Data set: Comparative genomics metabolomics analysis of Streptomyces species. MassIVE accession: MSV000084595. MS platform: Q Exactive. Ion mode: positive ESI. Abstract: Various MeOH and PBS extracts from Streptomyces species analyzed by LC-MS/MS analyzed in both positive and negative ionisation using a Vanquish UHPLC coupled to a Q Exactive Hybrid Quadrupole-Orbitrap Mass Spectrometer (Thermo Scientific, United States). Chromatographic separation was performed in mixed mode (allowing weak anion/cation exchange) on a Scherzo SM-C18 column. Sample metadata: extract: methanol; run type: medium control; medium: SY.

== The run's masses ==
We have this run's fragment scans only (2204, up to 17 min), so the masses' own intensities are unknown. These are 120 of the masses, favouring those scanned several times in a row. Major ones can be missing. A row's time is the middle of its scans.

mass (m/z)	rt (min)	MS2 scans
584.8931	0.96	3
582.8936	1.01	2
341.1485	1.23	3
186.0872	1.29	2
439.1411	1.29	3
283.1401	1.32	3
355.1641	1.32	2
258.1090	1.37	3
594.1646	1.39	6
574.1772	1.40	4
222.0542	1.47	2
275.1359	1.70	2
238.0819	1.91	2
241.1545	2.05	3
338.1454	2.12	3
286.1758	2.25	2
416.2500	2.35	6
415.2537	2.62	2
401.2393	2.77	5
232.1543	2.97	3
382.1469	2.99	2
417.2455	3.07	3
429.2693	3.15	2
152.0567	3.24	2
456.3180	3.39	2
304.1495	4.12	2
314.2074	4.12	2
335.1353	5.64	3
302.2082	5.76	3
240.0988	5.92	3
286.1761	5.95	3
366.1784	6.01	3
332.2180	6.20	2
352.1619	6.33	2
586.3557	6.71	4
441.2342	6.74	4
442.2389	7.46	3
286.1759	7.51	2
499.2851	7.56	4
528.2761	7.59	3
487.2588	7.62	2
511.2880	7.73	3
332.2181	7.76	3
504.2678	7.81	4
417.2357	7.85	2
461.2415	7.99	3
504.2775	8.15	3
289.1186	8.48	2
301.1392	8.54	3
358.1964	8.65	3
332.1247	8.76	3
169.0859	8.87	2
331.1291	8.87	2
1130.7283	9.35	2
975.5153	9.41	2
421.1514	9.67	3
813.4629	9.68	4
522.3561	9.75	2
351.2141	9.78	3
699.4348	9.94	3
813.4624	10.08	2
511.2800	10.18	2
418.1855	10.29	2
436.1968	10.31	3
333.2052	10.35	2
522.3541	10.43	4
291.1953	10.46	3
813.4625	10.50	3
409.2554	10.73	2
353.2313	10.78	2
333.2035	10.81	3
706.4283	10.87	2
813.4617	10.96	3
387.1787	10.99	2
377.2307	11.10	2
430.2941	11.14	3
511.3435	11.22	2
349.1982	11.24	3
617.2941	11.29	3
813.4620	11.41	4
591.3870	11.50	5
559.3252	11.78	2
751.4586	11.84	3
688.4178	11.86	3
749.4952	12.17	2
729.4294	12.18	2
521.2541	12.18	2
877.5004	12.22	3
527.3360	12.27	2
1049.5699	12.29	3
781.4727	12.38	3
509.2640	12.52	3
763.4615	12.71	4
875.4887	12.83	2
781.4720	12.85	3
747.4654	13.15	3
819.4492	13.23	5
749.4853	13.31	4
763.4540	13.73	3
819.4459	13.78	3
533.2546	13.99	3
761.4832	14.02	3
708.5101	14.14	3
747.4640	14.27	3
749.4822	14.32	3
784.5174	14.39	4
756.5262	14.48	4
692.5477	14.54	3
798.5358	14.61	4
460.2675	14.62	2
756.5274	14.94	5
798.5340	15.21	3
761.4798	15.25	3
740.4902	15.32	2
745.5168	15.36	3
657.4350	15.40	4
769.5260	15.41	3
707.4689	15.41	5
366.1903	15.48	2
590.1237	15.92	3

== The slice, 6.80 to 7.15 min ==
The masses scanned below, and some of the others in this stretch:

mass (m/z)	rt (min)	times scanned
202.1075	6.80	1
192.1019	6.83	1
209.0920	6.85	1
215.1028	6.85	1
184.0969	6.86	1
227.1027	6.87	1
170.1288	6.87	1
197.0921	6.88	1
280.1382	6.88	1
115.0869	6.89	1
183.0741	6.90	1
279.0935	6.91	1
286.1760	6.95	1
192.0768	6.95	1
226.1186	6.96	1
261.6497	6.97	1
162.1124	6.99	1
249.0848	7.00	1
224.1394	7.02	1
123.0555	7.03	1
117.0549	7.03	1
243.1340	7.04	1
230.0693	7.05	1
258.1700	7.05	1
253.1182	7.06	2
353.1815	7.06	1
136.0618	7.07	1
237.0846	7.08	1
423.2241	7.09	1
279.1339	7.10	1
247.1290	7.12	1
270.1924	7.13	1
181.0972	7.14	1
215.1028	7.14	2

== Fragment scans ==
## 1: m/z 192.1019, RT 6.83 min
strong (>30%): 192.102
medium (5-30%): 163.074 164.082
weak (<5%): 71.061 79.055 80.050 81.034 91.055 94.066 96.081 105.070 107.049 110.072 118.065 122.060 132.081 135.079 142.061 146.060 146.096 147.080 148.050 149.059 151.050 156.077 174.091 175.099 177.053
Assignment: Best ion formula, uncertain: C11H14NO2+.

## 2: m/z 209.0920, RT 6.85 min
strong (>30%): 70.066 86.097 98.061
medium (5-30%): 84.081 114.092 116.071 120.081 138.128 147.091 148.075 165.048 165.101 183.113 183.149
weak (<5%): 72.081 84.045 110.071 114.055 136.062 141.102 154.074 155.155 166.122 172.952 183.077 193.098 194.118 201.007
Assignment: Best ion formula, uncertain: C10H13N2O3+.
Peak formulas, by exact mass:
- m/z 148.075 C9H10NO+ loss of CH3NO2
- m/z 147.091 C9H11N2+ loss of CH2O3
- m/z 120.081 C8H10N+ loss of C2H3NO3
- m/z 116.071 C5H10NO2+ loss of C5H3NO
- m/z 114.055 C5H8NO2+ loss of C5H5NO
- m/z 98.061 C5H8NO+ loss of C5H5NO2
- m/z 84.081 C5H10N+ loss of C5H3NO3
- m/z 72.081 C4H10N+ loss of C6H3NO3
- m/z 70.066 C4H8N+ loss of C6H5NO3
Candidates, with the chance of each:
- 33% 1,7-diazatricyclo[7.3.0.03,7]dodecane-2,6,8-trione, O=C1C2CCC(=O)N2C(=O)C2CCCN12 as [M+H]+
- 7% Cyclo(Pro-Glu), O=C(O)CCC1NC(=O)C2CCCN2C1=O as [M+H-H2O]+
- 60% something else

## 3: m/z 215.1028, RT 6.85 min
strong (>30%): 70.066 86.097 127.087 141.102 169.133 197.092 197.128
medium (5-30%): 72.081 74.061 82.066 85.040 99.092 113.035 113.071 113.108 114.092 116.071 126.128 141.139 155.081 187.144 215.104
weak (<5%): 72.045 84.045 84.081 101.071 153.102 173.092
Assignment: C9H15N2O4+; most likely C9H14N2O4 as [M+H]+. No structure assigned. Class: Carboxylic acids and derivatives.
Peak formulas, by exact mass:
- m/z 215.104 C9H15N2O4+ (precursor)
- m/z 197.092 C9H13N2O3+ loss of H2O
- m/z 155.081 C7H11N2O2+ loss of C2H4O2
- m/z 153.102 C8H13N2O+ loss of CH2O3
- m/z 141.102 C7H13N2O+ loss of C2H2O3
- m/z 127.087 C6H11N2O+ loss of C3H4O3
- m/z 116.071 C5H10NO2+ loss of C4H5NO2
- m/z 114.092 C6H12NO+ loss of C3H3NO3
- m/z 113.108 C6H13N2+ loss of C3H2O4
- m/z 113.071 C5H9N2O+ loss of C4H6O3
- m/z 113.035 C4H5N2O2+ loss of C5H10O2
- m/z 101.071 C4H9N2O+ loss of C5H6O3
- m/z 99.092 C5H11N2+ loss of C4H4O4
- m/z 86.097 C5H12N+ loss of C4H3NO4
- m/z 85.040 C3H5N2O+ loss of C6H10O3
- m/z 84.081 C5H10N+ loss of C4H5NO4
- m/z 82.066 C5H8N+ loss of C4H7NO4
- m/z 74.061 C3H8NO+ loss of C6H7NO3
- m/z 72.081 C4H10N+ loss of C5H5NO4
- m/z 70.066 C4H8N+ loss of C5H7NO4

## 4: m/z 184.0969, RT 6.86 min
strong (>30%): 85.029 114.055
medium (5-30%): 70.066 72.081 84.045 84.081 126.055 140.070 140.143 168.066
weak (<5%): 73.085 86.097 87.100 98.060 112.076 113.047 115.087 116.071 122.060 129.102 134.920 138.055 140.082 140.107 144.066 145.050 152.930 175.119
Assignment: Best ion formula, uncertain: C9H14NO3+.
Peak formulas, by exact mass:
- m/z 168.066 C8H10NO3+ loss of CH4
- m/z 144.066 C6H10NO3+ loss of C3H4
- m/z 140.070 C7H10NO2+ loss of C2H4O
- m/z 126.055 C6H8NO2+ loss of C3H6O
- m/z 114.055 C5H8NO2+ loss of C4H6O
- m/z 86.097 C5H12N+ loss of C4H2O3
- m/z 85.029 C4H5O2+ loss of C5H9NO
- m/z 84.081 C5H10N+ loss of C4H4O3
- m/z 84.045 C4H6NO+ loss of C5H8O2
- m/z 72.081 C4H10N+ loss of C5H4O3
- m/z 70.066 C4H8N+ loss of C5H6O3

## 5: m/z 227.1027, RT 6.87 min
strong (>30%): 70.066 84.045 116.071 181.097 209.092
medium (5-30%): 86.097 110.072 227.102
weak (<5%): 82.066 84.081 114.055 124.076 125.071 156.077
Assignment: [M+H]+ of PyroGlu-Pro (C10H14N2O4); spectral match. N1(C(=O)C2CCC(=O)N2)CCCC1C(=O)O.
Peak formulas, by exact mass:
- m/z 227.102 C10H15N2O4+ (precursor)
- m/z 209.092 C10H13N2O3+ loss of H2O
- m/z 181.097 C9H13N2O2+ loss of CH2O2
- m/z 125.071 C6H9N2O+ loss of C4H6O3
- m/z 116.071 C5H10NO2+ loss of C5H5NO2
- m/z 86.097 C5H12N+ loss of C5H3NO4
- m/z 84.081 C5H10N+ loss of C5H5NO4
- m/z 84.045 C4H6NO+ (piece *C1CCC(=O)N1)
- m/z 70.066 C4H8N+ pyrrolinium (proline/pyrrolidine immonium)

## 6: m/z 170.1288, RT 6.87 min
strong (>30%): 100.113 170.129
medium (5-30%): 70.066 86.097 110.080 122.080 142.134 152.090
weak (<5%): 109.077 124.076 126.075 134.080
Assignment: C8H16N3O+; most likely C8H15N3O as [M+H]+. No structure assigned.
Peak formulas, by exact mass:
- m/z 170.129 C8H16N3O+ (precursor)
- m/z 142.134 C7H16N3+ loss of CO
- m/z 100.113 C6H14N+ loss of C2H2N2O
- m/z 86.097 C5H12N+ loss of C3H4N2O
- m/z 70.066 C4H8N+ loss of C4H8N2O

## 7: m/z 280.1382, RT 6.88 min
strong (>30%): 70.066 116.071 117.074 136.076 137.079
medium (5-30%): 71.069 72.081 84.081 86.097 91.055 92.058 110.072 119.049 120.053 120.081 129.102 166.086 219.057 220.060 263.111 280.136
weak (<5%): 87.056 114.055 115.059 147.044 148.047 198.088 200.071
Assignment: Low-mass fragments fit 136.076 C8H10NO+, 129.102 C6H13N2O+, 120.081 C8H10N+, 116.071 C5H10NO2+, 110.072 C5H8N3+, 91.055 C7H7+, 86.097 C5H12N+, 84.081 C5H10N+, 72.081 C4H10N+, 70.066 C4H8N+. Possible markers: 136.076 (tyrosine immonium), 120.081 (phenylalanine immonium), 70.066 (proline immonium).

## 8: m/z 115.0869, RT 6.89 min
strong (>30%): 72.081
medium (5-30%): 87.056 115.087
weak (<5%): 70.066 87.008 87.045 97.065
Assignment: Composition C5H11N2O+; not identified further.
Peak formulas, by exact mass:
- m/z 115.087 C5H11N2O+ (precursor)
- m/z 87.056 C3H7N2O+ loss of C2H4
- m/z 72.081 C4H10N+ loss of HNCO

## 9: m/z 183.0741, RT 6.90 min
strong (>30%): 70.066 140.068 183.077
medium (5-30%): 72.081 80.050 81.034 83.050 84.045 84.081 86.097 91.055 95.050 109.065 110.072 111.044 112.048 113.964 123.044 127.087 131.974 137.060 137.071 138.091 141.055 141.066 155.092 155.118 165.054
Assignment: Composition C6H12N2NaO3+; not identified further. This ion alone may not settle the call.
Peak formulas, by exact mass:
- m/z 141.066 C6H9N2O2+
- m/z 140.068 C5H11NNaO2+ loss of HNCO
- m/z 111.044 C6H7O2+
- m/z 95.050 C6H7O+
- m/z 86.097 C5H12N+ loss of CNNaO3
- m/z 84.081 C5H10N+ loss of CH2NNaO3
- m/z 84.045 C4H6NO+ loss of C2H6NNaO2
- m/z 83.050 C5H7O+ loss of CH5N2NaO2
- m/z 81.034 C5H5O+
- m/z 80.050 C5H6N+
- m/z 72.081 C4H10N+ loss of C2H2NNaO3
- m/z 70.066 C4H8N+ loss of C2H4NNaO3

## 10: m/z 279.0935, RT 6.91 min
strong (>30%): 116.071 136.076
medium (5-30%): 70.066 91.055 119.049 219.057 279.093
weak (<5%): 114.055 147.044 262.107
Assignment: Formula candidates: C14H13F2N2O2+ 0.62; C8H15N4O7+ 0.36. If C14H13F2N2O2+: assigned ions: 219.057 C11H8FN2O2+, 136.076 C8H10NO+, 119.049 C8H7O+, 116.071 C5H10NO2+, 70.066 C4H8N+.

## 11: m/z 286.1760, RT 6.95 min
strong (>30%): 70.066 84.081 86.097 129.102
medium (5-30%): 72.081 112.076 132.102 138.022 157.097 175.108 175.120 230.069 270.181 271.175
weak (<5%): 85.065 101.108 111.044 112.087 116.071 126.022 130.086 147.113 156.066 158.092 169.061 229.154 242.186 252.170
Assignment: Best ion formula, uncertain: C13H24N3O4+. Class: Carboxylic acids and derivatives.
Peak formulas, by exact mass:
- m/z 175.108 C7H15N2O3+ loss of C6H9NO
- m/z 157.097 C7H13N2O2+ loss of C6H11NO2
- m/z 132.102 C6H14NO2+ loss of C7H10N2O2
- m/z 130.086 C6H12NO2+ loss of C7H12N2O2
- m/z 129.102 C6H13N2O+ loss of C7H11NO3
- m/z 116.071 C5H10NO2+ loss of C8H14N2O2
- m/z 112.087 C5H10N3+ loss of C8H14O4
- m/z 112.076 C6H10NO+ loss of C7H14N2O3
- m/z 86.097 C5H12N+
- m/z 84.081 C5H10N+
- m/z 72.081 C4H10N+
- m/z 70.066 C4H8N+

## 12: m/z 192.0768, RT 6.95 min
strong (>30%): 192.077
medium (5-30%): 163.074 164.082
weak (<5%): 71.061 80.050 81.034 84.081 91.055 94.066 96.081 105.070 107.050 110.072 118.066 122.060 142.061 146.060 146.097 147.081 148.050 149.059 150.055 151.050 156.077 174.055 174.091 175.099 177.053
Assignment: Best ion formula, uncertain: C9H10N3O2+.
Peak formulas, by exact mass:
- m/z 192.077 C9H10N3O2+ (precursor)
- m/z 164.082 C8H10N3O+ loss of CO
- m/z 163.074 C8H9N3O+•
- m/z 148.050 C7H6N3O+ loss of C2H4O
- m/z 122.060 C7H8NO+ loss of C2H2N2O
- m/z 110.072 C5H8N3+ loss of C4H2O2
- m/z 107.050 C7H7O+ loss of C2H3N3O
- m/z 105.070 C8H9+ loss of CHN3O2
- m/z 94.066 C6H8N+ loss of C3H2N2O2
- m/z 91.055 C7H7+ loss of C2H3N3O2
- m/z 81.034 C5H5O+ loss of C4H5N3O
- m/z 71.061 C3H7N2+ loss of C6H3NO2

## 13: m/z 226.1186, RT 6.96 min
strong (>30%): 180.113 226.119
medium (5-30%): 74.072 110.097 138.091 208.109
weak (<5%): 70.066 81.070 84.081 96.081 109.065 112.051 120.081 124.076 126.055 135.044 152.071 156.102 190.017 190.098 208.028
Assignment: C10H16N3O3+; most likely C10H15N3O3 as [M+H]+. No structure assigned.
Peak formulas, by exact mass:
- m/z 226.119 C10H16N3O3+ (precursor)
- m/z 208.109 C10H14N3O2+ loss of H2O
- m/z 180.113 C9H14N3O+ loss of CH2O2
- m/z 152.071 C8H10NO2+ loss of C2H6N2O
- m/z 138.091 C8H12NO+ loss of C2H4N2O2
- m/z 110.097 C7H12N+ loss of C3H4N2O3
- m/z 109.065 C7H9O+ loss of C3H7N3O2
- m/z 81.070 C6H9+ loss of C4H7N3O3

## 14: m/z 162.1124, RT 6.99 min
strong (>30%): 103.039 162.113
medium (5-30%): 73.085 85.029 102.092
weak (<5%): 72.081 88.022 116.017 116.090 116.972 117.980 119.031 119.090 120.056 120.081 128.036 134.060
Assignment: Composition C7H16NO3+; not identified further. A better scan would help confirm this.
Peak formulas, by exact mass:
- m/z 162.113 C7H16NO3+ (precursor)
- m/z 103.039 C4H7O3+ loss of C3H9N
- m/z 102.092 C5H12NO+ loss of C2H4O2
- m/z 85.029 C4H5O2+
- m/z 72.081 C4H10N+ loss of C3H6O3

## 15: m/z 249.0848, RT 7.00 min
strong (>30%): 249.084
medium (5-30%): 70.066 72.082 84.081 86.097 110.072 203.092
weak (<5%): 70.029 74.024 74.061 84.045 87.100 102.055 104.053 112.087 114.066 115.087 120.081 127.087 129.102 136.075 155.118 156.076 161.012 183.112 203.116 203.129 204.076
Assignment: [M+Na]+ of C10H14N2O4; a weak lead is Cyclo(Pro-Glu), O=C(O)CCC1NC(=O)C2CCCN2C1=O or something close to it. Class: Carboxylic acids and derivatives. This ion alone may not settle the call.
Peak formulas, by exact mass:
- m/z 249.084 C10H14N2NaO4+ (precursor)
- m/z 136.075 C8H10NO+ loss of C2H4NNaO3
- m/z 129.102 C6H13N2O+ loss of C4HNaO3
- m/z 127.087 C6H11N2O+ loss of C4H3NaO3
- m/z 120.081 C8H10N+ loss of C2H4NNaO4
- m/z 115.087 C5H11N2O+ loss of C5H3NaO3
- m/z 102.055 C4H8NO2+ loss of C6H6NNaO2
- m/z 86.097 C5H12N+ loss of C5H2NNaO4
- m/z 84.081 C5H10N+ loss of C5H4NNaO4
- m/z 84.045 C4H6NO+ loss of C6H8NNaO3
- m/z 74.061 C3H8NO+ loss of C7H6NNaO3
- m/z 74.024 C2H4NO2+ loss of C8H10NNaO2
- m/z 72.082 C4H10N+ loss of C6H4NNaO4
- m/z 70.066 C4H8N+ loss of C6H6NNaO4
- m/z 70.029 C3H4NO+ loss of C7H10NNaO3

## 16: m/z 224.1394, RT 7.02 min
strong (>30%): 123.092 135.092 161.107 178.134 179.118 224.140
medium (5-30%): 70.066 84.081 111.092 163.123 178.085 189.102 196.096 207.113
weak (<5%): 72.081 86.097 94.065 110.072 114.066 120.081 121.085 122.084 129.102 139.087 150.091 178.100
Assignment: C11H18N3O2+; most likely C11H17N3O2 as [M+H]+. No structure assigned. Class: Carboxylic acids and derivatives.
Peak formulas, by exact mass:
- m/z 224.140 C11H18N3O2+ (precursor)
- m/z 207.113 C11H15N2O2+ loss of NH3
- m/z 189.102 C11H13N2O+ loss of H2O + NH3
- m/z 179.118 C10H15N2O+ loss of CH3NO
- m/z 178.134 C10H16N3+ loss of CH2O2
- m/z 163.123 C10H15N2+ loss of CH3NO2
- m/z 161.107 C10H13N2+ loss of CH5NO2
- m/z 135.092 C8H11N2+ loss of C3H7NO2
- m/z 123.092 C7H11N2+ loss of C4H7NO2
- m/z 111.092 C6H11N2+ loss of C5H7NO2
- m/z 84.081 C5H10N+ loss of C6H8N2O2
- m/z 70.066 C4H8N+ loss of C7H10N2O2

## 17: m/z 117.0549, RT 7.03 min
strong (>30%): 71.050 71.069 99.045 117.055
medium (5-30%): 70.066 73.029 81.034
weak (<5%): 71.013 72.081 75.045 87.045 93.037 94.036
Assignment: Precursor loses H2O to 99.045, 2 H2O to 81.034, CH2O2 to 71.050. Low-mass fragments fit 99.045 C5H7O2+, 73.029 C3H5O2+, 71.050 C4H7O+.

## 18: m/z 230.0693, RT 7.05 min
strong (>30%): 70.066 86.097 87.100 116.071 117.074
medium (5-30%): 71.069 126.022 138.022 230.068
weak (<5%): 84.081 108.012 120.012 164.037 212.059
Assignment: Likely TES, O=S(=O)(O)CCNC(CO)(CO)CO (C6H15NO6S, [M+H]+). A better scan would help confirm this.
Peak formulas, by exact mass:
- m/z 230.068 C6H16NO6S+ (precursor)
- m/z 164.037 C5H10NO3S+
- m/z 138.022 C3H8NO3S+ loss of C3H8O3
- m/z 126.022 C2H8NO3S+ loss of C4H8O3
- m/z 116.071 C5H10NO2+
- m/z 86.097 C5H12N+ loss of CH4O6S
- m/z 70.066 C4H8N+
Candidates for C6H15NO6S [M+H]+, with the chance of each:
- 76% TES, O=S(=O)(O)CCNC(CO)(CO)CO
- 24% something else

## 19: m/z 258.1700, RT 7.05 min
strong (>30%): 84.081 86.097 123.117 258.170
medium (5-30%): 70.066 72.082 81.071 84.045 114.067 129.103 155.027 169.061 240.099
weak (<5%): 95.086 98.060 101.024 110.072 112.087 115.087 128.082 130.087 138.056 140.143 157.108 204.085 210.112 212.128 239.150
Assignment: Best ion formula, uncertain: C13H24NO4+.
Peak formulas, by exact mass:
- m/z 258.170 C13H24NO4+ (precursor)
- m/z 212.128 C11H18NO3+ loss of C2H6O
- m/z 210.112 C11H16NO3+
- m/z 140.143 C9H18N+ loss of C4H6O4
- m/z 138.056 C7H8NO2+
- m/z 130.087 C6H12NO2+ loss of C7H12O2
- m/z 123.117 C9H15+ loss of C4H9NO4
- m/z 101.024 C4H5O3+ loss of C9H19NO
- m/z 98.060 C5H8NO+ loss of C8H16O3
- m/z 95.086 C7H11+ loss of C6H13NO4
- m/z 86.097 C5H12N+ loss of C8H12O4
- m/z 84.081 C5H10N+ loss of C8H14O4
- m/z 84.045 C4H6NO+ loss of C9H18O3
- m/z 81.071 C6H9+ loss of C7H15NO4
- m/z 72.082 C4H10N+ loss of C9H14O4
- m/z 70.066 C4H8N+ loss of C9H16O4

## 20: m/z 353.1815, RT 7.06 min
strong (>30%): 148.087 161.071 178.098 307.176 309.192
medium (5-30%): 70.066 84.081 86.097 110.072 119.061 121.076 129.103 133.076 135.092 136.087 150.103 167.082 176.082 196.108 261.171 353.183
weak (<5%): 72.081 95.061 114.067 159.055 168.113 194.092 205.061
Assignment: C16H25N4O5+; most likely C16H24N4O5 as [M+H]+. No structure assigned.
Peak formulas, by exact mass:
- m/z 353.183 C16H25N4O5+ (precursor)
- m/z 309.192 C15H25N4O3+ loss of CO2
- m/z 307.176 C15H23N4O3+ loss of CH2O2
- m/z 205.061 C10H9N2O3+ loss of C6H16N2O2
- m/z 196.108 C9H14N3O2+ loss of C7H11NO3
- m/z 178.098 C9H12N3O+ loss of C7H13NO4
- m/z 176.082 C9H10N3O+ loss of C7H15NO4
- m/z 167.082 C8H11N2O2+ loss of C8H14N2O3
- m/z 161.071 C9H9N2O+ loss of C7H16N2O4
- m/z 159.055 C9H7N2O+ loss of C7H18N2O4
- m/z 150.103 C8H12N3+
- m/z 148.087 C8H10N3+
- m/z 136.087 C7H10N3+
- m/z 135.092 C8H11N2+
- m/z 133.076 C8H9N2+
- m/z 129.103 C6H13N2O+
- m/z 121.076 C7H9N2+
- m/z 119.061 C7H7N2+
- m/z 110.072 C5H8N3+
- m/z 86.097 C5H12N+
- m/z 84.081 C5H10N+
- m/z 72.081 C4H10N+
- m/z 70.066 C4H8N+

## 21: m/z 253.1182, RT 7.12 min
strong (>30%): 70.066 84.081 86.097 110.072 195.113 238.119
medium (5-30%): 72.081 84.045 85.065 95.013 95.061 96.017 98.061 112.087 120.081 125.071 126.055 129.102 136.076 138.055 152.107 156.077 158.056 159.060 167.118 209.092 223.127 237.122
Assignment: C12H17N2O4+; most likely C12H16N2O4 as [M+H]+. No structure assigned.
Peak formulas, by exact mass:
- m/z 209.092 C10H13N2O3+ loss of C2H4O
- m/z 195.113 C10H15N2O2+ loss of C2H2O2
- m/z 167.118 C9H15N2O+ loss of C3H2O3
- m/z 152.107 C9H14NO+ loss of C3H3NO3
- m/z 138.055 C7H8NO2+ loss of C5H9NO2
- m/z 136.076 C8H10NO+ loss of C4H7NO3
- m/z 129.102 C6H13N2O+ loss of C6H4O3
- m/z 126.055 C6H8NO2+ loss of C6H9NO2
- m/z 125.071 C6H9N2O+ loss of C6H8O3
- m/z 120.081 C8H10N+ loss of C4H7NO4
- m/z 98.061 C5H8NO+ loss of C7H9NO3
- m/z 95.061 C5H7N2+ loss of C7H10O4
- m/z 95.013 C5H3O2+ loss of C7H14N2O2
- m/z 86.097 C5H12N+ loss of C7H5NO4
- m/z 85.065 C5H9O+ loss of C7H8N2O3
- m/z 84.081 C5H10N+ loss of C7H7NO4
- m/z 84.045 C4H6NO+ loss of C8H11NO3
- m/z 72.081 C4H10N+ loss of C8H7NO4
- m/z 70.066 C4H8N+ loss of C8H9NO4

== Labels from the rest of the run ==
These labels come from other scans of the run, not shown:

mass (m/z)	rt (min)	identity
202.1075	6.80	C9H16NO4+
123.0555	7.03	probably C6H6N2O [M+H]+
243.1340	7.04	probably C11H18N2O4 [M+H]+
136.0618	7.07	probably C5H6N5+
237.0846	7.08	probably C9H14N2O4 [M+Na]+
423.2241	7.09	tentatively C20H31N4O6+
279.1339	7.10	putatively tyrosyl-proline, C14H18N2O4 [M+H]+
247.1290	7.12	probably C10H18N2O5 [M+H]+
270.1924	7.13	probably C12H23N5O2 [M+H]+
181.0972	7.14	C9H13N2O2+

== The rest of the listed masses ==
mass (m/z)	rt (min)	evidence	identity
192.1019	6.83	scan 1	tentatively C11H14NO2+
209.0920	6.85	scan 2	tentatively C10H13N2O3+
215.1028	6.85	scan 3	probably C9H14N2O4 [M+H]+
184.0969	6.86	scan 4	tentatively C9H14NO3+
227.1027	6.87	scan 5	putatively PyroGlu-Pro, C10H14N2O4 [M+H]+
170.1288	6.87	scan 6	probably C8H15N3O [M+H]+
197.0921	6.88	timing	probably [M+H-H2O]+ of the molecule that gives 215.1028 (C9H14N2O4)
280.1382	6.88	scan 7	no label
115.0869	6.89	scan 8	C5H11N2O+
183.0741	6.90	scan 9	probably C6H12N2NaO3+
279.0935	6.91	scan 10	no label
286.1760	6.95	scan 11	tentatively C13H24N3O4+
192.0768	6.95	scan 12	tentatively C9H10N3O2+
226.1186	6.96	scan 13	probably C10H15N3O3 [M+H]+
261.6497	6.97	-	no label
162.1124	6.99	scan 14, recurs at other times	probably C7H16NO3+ (perhaps background, or a peak's tail)
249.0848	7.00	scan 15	tentatively Cyclo(Pro-Glu) or an isomer, C10H14N2O4 [M+Na]+
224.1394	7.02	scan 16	probably C11H17N3O2 [M+H]+
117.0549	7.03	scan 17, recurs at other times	no label (perhaps background, or a peak's tail)
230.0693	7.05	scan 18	likely TES, C6H15NO6S [M+H]+, usually a lab contaminant
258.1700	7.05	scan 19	tentatively C13H24NO4+
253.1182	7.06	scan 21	probably C12H16N2O4 [M+H]+
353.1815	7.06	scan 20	probably C16H24N4O5 [M+H]+
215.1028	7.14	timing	probably [M+H]+ of the molecule that gives 237.0846 (C9H14N2O4)

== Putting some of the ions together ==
- At 6.85 min, 2 masses probably come from one molecule, C9H14N2O4: 215.1028 [M+H]+ and 197.0921 [M+H-H2O]+.
- At 7.08 min, 2 masses probably come from one molecule, C9H14N2O4: 237.0846 [M+Na]+ and 215.1028 [M+H]+.